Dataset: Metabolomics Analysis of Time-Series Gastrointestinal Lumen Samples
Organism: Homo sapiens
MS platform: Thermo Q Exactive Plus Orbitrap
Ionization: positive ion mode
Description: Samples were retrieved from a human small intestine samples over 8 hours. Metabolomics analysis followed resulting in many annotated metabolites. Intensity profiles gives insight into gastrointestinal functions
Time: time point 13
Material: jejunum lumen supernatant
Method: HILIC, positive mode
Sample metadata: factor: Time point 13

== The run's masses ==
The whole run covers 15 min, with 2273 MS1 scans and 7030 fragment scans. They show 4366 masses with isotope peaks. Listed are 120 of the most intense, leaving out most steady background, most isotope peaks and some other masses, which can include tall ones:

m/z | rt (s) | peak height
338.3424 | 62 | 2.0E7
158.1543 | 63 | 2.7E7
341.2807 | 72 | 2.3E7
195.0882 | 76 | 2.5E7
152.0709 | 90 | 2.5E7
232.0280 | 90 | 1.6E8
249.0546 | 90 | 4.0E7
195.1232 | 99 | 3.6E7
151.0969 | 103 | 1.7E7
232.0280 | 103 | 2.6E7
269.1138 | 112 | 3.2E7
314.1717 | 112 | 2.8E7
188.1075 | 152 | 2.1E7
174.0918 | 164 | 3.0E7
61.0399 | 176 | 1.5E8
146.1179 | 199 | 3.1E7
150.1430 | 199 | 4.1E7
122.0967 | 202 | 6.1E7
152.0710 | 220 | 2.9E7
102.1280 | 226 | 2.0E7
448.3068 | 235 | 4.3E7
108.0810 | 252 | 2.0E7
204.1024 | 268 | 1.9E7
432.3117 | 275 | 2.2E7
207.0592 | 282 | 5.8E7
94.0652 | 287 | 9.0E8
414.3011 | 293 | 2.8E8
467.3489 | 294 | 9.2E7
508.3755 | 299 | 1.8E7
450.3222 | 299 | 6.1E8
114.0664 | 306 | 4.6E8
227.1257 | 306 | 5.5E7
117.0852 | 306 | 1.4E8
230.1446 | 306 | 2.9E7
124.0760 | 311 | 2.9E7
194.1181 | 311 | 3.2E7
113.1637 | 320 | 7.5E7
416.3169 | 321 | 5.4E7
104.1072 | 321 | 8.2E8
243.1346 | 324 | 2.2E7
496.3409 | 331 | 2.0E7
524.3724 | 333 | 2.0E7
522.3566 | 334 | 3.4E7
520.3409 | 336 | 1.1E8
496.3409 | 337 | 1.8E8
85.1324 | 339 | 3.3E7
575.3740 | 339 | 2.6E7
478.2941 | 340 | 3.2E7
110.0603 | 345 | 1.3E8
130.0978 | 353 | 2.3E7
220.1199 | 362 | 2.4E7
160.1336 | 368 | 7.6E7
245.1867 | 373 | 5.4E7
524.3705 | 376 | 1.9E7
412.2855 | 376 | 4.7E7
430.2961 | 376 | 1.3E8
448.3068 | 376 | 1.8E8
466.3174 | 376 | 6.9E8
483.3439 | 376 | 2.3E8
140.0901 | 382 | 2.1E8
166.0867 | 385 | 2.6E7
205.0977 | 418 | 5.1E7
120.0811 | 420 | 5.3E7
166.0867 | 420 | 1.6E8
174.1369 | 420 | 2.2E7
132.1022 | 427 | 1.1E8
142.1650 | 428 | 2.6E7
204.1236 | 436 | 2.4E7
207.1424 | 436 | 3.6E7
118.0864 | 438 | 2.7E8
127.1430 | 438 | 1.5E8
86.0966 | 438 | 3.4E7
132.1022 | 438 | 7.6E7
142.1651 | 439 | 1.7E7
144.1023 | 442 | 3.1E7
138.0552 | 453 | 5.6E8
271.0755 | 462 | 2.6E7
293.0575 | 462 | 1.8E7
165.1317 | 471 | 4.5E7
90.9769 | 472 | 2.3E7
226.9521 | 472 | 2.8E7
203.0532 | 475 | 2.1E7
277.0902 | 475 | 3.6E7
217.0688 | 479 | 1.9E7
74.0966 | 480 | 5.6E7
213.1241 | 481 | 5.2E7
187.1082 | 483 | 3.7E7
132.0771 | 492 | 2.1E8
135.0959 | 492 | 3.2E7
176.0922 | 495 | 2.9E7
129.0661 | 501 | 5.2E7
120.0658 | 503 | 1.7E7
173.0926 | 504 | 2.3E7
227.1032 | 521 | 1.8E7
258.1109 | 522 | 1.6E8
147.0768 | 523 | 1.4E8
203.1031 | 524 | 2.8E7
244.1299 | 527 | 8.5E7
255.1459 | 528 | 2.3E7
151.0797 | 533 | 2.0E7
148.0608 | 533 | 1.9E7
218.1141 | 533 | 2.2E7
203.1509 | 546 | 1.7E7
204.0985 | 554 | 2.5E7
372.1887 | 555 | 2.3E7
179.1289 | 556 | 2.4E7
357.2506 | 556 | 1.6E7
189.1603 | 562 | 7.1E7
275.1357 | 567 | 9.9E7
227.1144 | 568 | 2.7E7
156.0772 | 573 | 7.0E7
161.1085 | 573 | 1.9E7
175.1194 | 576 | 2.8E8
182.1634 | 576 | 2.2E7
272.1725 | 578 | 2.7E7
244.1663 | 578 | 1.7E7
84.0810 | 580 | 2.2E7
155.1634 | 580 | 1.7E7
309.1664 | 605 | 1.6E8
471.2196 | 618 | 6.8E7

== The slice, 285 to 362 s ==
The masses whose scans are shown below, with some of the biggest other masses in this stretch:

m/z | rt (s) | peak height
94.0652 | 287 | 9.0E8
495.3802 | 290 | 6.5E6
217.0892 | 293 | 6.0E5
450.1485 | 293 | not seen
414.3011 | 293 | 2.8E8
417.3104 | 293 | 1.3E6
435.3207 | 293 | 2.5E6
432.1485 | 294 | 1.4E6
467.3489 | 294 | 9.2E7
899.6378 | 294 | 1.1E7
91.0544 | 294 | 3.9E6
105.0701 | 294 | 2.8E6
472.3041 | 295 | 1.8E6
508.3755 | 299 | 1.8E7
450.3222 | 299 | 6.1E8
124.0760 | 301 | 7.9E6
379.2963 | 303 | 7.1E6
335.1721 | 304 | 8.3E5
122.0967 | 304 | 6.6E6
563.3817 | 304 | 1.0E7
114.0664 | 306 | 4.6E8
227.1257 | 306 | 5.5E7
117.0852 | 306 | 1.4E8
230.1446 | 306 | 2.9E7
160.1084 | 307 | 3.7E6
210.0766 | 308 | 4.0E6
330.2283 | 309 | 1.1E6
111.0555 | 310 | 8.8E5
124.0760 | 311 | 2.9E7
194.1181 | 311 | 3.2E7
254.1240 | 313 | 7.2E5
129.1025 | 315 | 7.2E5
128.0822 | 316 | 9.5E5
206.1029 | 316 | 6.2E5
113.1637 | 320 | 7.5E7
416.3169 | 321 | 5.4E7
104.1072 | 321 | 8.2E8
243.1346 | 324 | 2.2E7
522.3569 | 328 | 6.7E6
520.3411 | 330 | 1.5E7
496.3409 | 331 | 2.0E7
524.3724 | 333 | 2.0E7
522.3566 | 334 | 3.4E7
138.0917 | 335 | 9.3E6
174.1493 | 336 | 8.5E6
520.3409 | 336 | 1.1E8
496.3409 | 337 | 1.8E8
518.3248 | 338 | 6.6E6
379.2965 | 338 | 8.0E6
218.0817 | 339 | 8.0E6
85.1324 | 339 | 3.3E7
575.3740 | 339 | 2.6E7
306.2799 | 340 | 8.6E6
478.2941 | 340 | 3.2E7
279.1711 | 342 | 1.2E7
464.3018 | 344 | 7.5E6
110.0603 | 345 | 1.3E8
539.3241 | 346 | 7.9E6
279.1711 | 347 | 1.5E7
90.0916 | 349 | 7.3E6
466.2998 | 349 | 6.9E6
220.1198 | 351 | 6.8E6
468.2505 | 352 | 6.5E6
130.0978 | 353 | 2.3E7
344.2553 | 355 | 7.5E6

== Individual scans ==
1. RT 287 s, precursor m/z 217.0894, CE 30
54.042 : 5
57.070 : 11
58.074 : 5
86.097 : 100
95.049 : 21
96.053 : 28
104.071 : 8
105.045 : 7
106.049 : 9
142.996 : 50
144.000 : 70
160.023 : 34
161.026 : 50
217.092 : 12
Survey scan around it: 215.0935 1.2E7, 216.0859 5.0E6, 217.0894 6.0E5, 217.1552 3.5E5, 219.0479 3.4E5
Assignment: Likely magnesium adduct ion: MgC4H16N3O4Na+.

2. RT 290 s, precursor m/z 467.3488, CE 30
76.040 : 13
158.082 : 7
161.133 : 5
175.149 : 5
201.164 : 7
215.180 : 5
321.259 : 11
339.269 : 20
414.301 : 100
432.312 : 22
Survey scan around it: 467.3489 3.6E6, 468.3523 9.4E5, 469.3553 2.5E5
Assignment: Assigned ions: 432.312 C26H42NO4+, 414.301 C26H40NO3+. Formula C26H43NO5, ion [M+NH4]+. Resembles Glycoursodeoxycholic acid (CC(CCC(=O)NCC(=O)O)C1CCC2C3C(O)CC4CC(O)CCC4(C)C3CCC12C) but not peak for peak; possibly an isomer. (Lipids and lipid-like molecules > Steroids and steroid derivatives)

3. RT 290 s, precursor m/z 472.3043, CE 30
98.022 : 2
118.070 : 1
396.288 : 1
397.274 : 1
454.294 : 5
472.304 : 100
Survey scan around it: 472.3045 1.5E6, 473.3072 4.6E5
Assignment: Comes out with scan 2, and together they fit one molecule, C26H43NO5, as [M+NH4]+ there and [M+Na]+ here. Without that clue: Fragments: 454.294 C26H41NNaO4+, 98.022 C2H5NNaO2+. Tentatively glycodeoxycholic acid, CC(CCC(=O)NCC(=O)O)C1CCC2C3CCC4CC(O)CCC4(C)C3CC(O)C12C (C26H43NO5, [M+Na]+). Likely class: Steroids and steroid derivatives.
Candidates for C26H43NO5 [M+Na]+, with the chance of each: glycodeoxycholic acid, CC(CCC(=O)NCC(=O)O)C1CCC2C3CCC4CC(O)CCC4(C)C3CC(O)C12C (0.55) | Glycoursodeoxycholic acid, CC(CCC(=O)NCC(=O)O)C1CCC2C3C(O)CC4CC(O)CCC4(C)C3CCC12C (0.07) | Glycohyodeoxycholic acid, CC(CCC(=O)NCC(=O)O)C1CCC2C3CC(O)C4CC(O)CCC4(C)C3CCC12C (0.04) | none of these (0.34)

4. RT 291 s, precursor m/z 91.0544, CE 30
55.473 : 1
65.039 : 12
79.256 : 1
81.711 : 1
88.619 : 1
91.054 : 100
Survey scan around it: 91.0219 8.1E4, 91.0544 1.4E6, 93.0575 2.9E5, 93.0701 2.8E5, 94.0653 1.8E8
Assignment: Composition C7H7+; not identified further. This scan alone may not settle the call.

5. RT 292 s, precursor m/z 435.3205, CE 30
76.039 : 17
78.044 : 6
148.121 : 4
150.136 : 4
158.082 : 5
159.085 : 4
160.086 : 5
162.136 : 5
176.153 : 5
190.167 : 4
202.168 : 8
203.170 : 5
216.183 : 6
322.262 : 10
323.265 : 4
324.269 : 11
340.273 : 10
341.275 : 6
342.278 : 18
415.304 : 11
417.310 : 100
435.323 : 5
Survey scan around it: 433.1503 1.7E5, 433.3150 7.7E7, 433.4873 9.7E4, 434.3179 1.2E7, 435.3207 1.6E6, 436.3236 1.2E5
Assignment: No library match. Ranked ion formulas (unconfirmed): C23H44N2NaO4+, score 0.14. Precursor loses H2O to 417.310. Small ions: 158.082 C7H12NO3+, 76.039 C2H6NO2+.

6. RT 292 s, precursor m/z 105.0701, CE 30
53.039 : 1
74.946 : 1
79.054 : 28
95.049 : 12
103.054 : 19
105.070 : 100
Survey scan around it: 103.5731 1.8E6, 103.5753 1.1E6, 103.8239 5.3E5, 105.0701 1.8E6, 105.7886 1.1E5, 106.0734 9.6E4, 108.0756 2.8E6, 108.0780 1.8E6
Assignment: Peaks explained: 79.054 C6H7+, 53.039 C4H5+. Composition C8H9+; not identified further.

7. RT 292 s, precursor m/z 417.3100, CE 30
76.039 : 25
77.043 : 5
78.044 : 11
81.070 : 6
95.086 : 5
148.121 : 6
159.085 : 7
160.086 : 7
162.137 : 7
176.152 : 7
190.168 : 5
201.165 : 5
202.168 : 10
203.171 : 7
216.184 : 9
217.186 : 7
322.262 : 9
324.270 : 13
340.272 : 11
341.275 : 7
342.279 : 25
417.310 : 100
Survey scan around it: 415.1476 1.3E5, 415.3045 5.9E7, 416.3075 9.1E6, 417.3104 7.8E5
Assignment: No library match. No confident formula. Small ions: 95.086 C7H11+, 81.070 C6H9+, 76.039 C2H6NO2+.

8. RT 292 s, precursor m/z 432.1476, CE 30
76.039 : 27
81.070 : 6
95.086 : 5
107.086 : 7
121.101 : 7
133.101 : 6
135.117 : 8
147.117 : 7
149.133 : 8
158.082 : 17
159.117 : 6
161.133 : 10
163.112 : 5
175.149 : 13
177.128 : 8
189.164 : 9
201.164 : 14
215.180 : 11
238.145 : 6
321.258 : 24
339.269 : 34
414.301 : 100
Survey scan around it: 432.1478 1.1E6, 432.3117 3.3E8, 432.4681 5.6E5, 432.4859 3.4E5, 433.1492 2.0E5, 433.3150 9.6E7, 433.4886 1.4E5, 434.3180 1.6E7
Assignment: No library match. No confident formula. Small ions: 161.133 C12H17+, 158.082 C7H12NO3+, 149.133 C11H17+, 135.117 C10H15+, 76.039 C2H6NO2+. The spectrum may be mixed.

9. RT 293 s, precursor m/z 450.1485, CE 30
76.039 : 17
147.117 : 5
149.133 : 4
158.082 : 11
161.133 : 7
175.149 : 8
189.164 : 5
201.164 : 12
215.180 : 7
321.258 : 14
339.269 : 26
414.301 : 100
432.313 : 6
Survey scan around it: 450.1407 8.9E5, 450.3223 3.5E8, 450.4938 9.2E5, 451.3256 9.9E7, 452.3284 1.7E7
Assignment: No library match. No confident formula. Small ions: 161.133 C12H17+, 158.082 C7H12NO3+, 76.039 C2H6NO2+.

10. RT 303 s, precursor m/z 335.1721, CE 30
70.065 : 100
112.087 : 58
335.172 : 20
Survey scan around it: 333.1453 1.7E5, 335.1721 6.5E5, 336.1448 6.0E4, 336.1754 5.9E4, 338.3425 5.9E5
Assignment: Fragments: 112.087 C5H10N3+, 70.065 C4H8N+. Ion formula probably C16H23N4O4+.

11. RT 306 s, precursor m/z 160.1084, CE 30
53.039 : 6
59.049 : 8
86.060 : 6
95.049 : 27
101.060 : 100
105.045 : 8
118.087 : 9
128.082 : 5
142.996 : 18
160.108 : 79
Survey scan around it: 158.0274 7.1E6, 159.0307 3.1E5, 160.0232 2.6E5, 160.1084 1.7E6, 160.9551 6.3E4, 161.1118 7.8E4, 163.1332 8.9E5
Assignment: Assigned product ions: 118.087 C5H12NO2+, 101.060 C5H9O2+, 59.049 C3H7O+. Ion C6H14N3O2+, likely [M+H]+ of C6H13N3O2; structure open. Likely class: Carboxylic acids and derivatives.
Candidates for C6H13N3O2 [M+H]+, with the chance of each: Guanidinobutyric acid methyl ester, COC(=O)CCCNC(=N)N (0.29) | none of these (0.71)

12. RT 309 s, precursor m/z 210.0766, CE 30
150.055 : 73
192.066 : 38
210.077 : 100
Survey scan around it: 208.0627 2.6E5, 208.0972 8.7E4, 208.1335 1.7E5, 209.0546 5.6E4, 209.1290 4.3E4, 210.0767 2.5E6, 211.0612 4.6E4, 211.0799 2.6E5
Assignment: Ion formula probably C10H12NO4+. May be an in-source fragment.

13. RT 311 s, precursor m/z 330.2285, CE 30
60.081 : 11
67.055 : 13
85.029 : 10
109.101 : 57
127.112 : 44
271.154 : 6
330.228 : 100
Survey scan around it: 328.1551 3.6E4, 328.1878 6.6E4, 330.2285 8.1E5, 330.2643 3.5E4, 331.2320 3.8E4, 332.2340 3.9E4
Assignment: Assigned product ions: 127.112 C8H15O+, 109.101 C8H13+. Ion C17H32NO5+, likely [M+H]+ of C17H31NO5; structure open.

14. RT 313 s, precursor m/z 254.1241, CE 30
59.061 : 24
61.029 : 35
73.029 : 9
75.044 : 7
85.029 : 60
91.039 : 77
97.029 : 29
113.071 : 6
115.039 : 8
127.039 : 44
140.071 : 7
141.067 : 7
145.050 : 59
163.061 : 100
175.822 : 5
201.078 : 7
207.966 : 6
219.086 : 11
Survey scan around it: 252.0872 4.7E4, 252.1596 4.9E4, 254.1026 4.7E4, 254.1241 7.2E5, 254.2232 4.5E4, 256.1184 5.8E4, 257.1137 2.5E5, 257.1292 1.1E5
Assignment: Fragments: 163.061 C6H11O5+, 145.050 C6H9O4+, 91.039 C3H7O3+, 85.029 C4H5O2+. Ion C9H20NO7+, likely [M+NH4]+ of C9H16O7; structure open.
Candidates for C9H16O7 [M+NH4]+, with the chance of each: CC(=O)COC1OC(CO)C(O)C(O)C1O (0.14) | 2-(hydroxymethyl)-6-(oxiran-2-ylmethoxy)oxane-3,4,5-triol, OCC1OC(OCC2CO2)C(O)C(O)C1O (0.08) | COC1COC2C(O1)OC(CO)C(O)C2O (0.03) | none of these (0.75)

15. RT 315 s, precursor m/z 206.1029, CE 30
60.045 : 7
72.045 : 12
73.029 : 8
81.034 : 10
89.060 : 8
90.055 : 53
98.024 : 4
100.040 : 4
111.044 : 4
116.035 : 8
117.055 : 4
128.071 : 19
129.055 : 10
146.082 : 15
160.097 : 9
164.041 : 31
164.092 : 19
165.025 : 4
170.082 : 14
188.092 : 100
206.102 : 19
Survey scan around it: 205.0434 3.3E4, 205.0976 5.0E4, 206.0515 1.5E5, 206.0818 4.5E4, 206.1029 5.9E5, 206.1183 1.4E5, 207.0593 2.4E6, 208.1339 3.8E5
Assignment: Fragment formulas: 188.092 C8H14NO4+, 164.092 C6H14NO4+, 90.055 C3H8NO2+. Ion C8H16NO5+, likely [M+H]+ of C8H15NO5; structure open. Likely class: Carboxylic acids and derivatives.
Candidates for C8H15NO5 [M+H]+, with the chance of each: 3-[(2,3-dihydroxy-3-methylbutanoyl)amino]propanoic acid, CC(C)(O)C(O)C(=O)NCCC(=O)O (0.12) | 3-[(2,4-dihydroxy-3-methylbutanoyl)amino]propanoic acid, CC(CO)C(O)C(=O)NCCC(=O)O (0.05) | none of these (0.83)

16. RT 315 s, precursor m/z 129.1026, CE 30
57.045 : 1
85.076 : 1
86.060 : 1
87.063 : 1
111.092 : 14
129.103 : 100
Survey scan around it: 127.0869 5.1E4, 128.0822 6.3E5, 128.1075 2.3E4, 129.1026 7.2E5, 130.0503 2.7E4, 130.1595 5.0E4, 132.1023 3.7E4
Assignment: Peaks explained: 111.092 C6H11N2+, 86.060 C4H8NO+, 85.076 C4H9N2+, 57.045 C2H5N2+. Ion C6H13N2O+, likely [M+H]+ of C6H12N2O; structure open.

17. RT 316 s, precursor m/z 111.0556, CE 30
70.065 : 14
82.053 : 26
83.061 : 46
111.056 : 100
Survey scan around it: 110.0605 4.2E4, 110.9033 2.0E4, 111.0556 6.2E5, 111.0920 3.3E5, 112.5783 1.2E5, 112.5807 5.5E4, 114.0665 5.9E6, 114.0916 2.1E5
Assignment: Tentatively Imidazole-4-acetaldehyde, O=CCc1c[nH]cn1 (C5H6N2O, [M+H]+). Likely class: Azoles.
Candidates for C5H6N2O [M+H]+, with the chance of each: Imidazole-4-acetaldehyde, O=CCc1c[nH]cn1 (0.69) | none of these (0.31)

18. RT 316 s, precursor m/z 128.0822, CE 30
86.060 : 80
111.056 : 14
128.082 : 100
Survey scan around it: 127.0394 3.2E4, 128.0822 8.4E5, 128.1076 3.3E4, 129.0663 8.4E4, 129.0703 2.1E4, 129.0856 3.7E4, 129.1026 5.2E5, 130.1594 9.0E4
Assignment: Comes out with scan 17, and the two masses fit one molecule, C5H6N2O, as [M+H]+ there and [M+NH4]+ here. The ion is then C5H10N3O+.

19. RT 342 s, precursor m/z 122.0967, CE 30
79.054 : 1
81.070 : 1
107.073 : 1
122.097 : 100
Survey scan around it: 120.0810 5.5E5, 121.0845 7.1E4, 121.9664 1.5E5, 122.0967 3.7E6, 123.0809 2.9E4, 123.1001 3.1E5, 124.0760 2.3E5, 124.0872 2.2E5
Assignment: Fragment formulas: 81.070 C6H9+, 79.054 C6H7+. Composition C8H12N+; not identified further.

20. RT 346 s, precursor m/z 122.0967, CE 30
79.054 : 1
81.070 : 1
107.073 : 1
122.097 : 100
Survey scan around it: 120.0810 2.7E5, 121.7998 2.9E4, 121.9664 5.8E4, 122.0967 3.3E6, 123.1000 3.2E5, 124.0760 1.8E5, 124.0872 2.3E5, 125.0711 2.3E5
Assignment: Assigned product ions: 81.070 C6H9+, 79.054 C6H7+. Composition C8H12N+; not identified further.

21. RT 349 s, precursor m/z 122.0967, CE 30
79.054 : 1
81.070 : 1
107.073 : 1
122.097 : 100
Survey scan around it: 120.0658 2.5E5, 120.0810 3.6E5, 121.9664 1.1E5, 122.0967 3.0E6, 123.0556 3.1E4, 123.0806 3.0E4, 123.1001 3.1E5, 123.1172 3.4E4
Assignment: Fragment formulas: 81.070 C6H9+, 79.054 C6H7+. Composition C8H12N+; not identified further.

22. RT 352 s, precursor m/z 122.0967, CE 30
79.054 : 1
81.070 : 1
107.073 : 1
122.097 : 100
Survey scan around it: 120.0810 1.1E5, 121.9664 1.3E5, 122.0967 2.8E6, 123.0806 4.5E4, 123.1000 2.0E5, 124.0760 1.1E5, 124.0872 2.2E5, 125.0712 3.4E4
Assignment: Fragments: 81.070 C6H9+, 79.054 C6H7+. Composition C8H12N+; not identified further.

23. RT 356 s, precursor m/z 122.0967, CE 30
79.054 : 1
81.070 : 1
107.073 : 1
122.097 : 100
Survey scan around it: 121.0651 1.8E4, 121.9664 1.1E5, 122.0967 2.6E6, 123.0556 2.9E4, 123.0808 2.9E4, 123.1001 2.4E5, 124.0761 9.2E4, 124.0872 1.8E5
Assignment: Fragment formulas: 81.070 C6H9+, 79.054 C6H7+. Composition C8H12N+; not identified further.

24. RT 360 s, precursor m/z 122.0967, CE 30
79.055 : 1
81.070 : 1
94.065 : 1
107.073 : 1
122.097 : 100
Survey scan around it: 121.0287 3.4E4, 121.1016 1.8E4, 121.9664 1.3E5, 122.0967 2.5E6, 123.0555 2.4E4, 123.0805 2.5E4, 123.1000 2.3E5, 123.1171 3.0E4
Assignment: Peaks explained: 94.065 C6H8N+, 81.070 C6H9+, 79.055 C6H7+. Composition C8H12N+; not identified further. Likely class: Pyridines and derivatives.

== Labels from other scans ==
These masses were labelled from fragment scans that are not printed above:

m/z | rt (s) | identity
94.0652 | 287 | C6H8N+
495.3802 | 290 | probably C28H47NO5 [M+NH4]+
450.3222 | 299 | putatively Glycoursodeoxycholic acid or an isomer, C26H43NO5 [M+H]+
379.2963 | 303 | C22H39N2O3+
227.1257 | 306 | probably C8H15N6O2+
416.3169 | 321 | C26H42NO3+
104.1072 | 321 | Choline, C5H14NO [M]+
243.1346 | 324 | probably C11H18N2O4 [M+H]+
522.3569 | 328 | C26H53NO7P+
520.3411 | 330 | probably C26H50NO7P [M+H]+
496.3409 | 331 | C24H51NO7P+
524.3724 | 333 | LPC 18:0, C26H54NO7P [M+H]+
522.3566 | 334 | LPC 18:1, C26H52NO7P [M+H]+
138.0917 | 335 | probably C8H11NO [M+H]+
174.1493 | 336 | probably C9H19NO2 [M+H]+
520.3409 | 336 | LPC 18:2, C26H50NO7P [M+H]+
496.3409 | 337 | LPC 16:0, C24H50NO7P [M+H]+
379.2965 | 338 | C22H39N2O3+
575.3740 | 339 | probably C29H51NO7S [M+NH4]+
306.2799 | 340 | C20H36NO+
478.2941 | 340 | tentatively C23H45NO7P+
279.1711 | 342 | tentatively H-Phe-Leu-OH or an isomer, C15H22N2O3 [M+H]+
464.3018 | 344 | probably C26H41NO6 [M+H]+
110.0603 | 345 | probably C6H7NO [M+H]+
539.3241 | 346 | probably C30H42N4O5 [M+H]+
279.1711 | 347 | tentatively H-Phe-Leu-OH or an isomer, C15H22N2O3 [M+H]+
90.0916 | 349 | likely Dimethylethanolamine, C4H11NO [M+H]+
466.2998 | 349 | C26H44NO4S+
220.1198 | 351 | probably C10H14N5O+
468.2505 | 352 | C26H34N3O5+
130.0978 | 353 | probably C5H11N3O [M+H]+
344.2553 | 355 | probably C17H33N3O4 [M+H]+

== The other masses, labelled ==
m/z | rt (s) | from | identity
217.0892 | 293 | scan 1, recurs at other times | probably a magnesium adduct ion (perhaps background, or a peak's tail)
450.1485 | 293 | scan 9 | unassigned
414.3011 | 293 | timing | probably [M+H-2H2O]+ of the molecule that gives 467.3489 (tentatively Glycoursodeoxycholic acid or an isomer)
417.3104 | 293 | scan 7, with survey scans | probably an isotope peak of 414.3011
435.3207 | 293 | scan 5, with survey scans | probably an isotope peak of 432.3117
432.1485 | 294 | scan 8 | unassigned
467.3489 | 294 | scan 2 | tentatively Glycoursodeoxycholic acid or an isomer, C26H43NO5 [M+NH4]+
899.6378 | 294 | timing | probably [2M+H]+ of the molecule that gives 467.3489 (tentatively Glycoursodeoxycholic acid or an isomer)
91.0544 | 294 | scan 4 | probably C7H7+
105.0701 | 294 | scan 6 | probably C8H9+
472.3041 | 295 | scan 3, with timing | tentatively glycodeoxycholic acid, C26H43NO5 [M+Na]+, though it may just be [M+Na]+ of the molecule that gives 467.3489 (tentatively Glycoursodeoxycholic acid or an isomer)
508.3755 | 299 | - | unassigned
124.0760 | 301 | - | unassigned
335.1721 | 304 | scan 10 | tentatively C16H23N4O4+
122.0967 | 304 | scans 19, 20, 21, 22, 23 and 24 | C8H12N+
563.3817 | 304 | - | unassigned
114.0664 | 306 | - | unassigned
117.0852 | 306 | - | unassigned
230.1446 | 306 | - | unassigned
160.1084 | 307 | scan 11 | probably C6H13N3O2 [M+H]+
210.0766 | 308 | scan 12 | tentatively C10H12NO4+
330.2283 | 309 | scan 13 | probably C17H31NO5 [M+H]+
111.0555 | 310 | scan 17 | tentatively Imidazole-4-acetaldehyde, C5H6N2O [M+H]+
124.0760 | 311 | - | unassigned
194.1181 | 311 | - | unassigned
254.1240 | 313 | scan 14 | probably C9H16O7 [M+NH4]+
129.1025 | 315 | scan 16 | probably C6H12N2O [M+H]+
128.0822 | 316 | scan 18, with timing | probably [M+NH4]+ of the molecule that gives 111.0555 (tentatively Imidazole-4-acetaldehyde)
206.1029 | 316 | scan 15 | probably C8H15NO5 [M+H]+
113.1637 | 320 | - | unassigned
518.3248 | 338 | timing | probably [M+Na]+ of the molecule that gives 496.3409 (LPC 16:0)
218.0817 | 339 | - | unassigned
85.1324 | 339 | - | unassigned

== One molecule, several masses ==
- At 294 s, 3 masses probably come from one molecule, tentatively Glycoursodeoxycholic acid or an isomer (C26H43NO5): 467.3489 [M+NH4]+, 414.3011 [M+H-2H2O]+ and 899.6378 [2M+H]+.
- At 310 s, 2 masses probably come from one molecule, tentatively Imidazole-4-acetaldehyde (C5H6N2O): 111.0555 [M+H]+ and 128.0822 [M+NH4]+.
- At 337 s, 2 masses probably come from one molecule, LPC 16:0 (C24H50NO7P): 496.3409 [M+H]+ and 518.3248 [M+Na]+.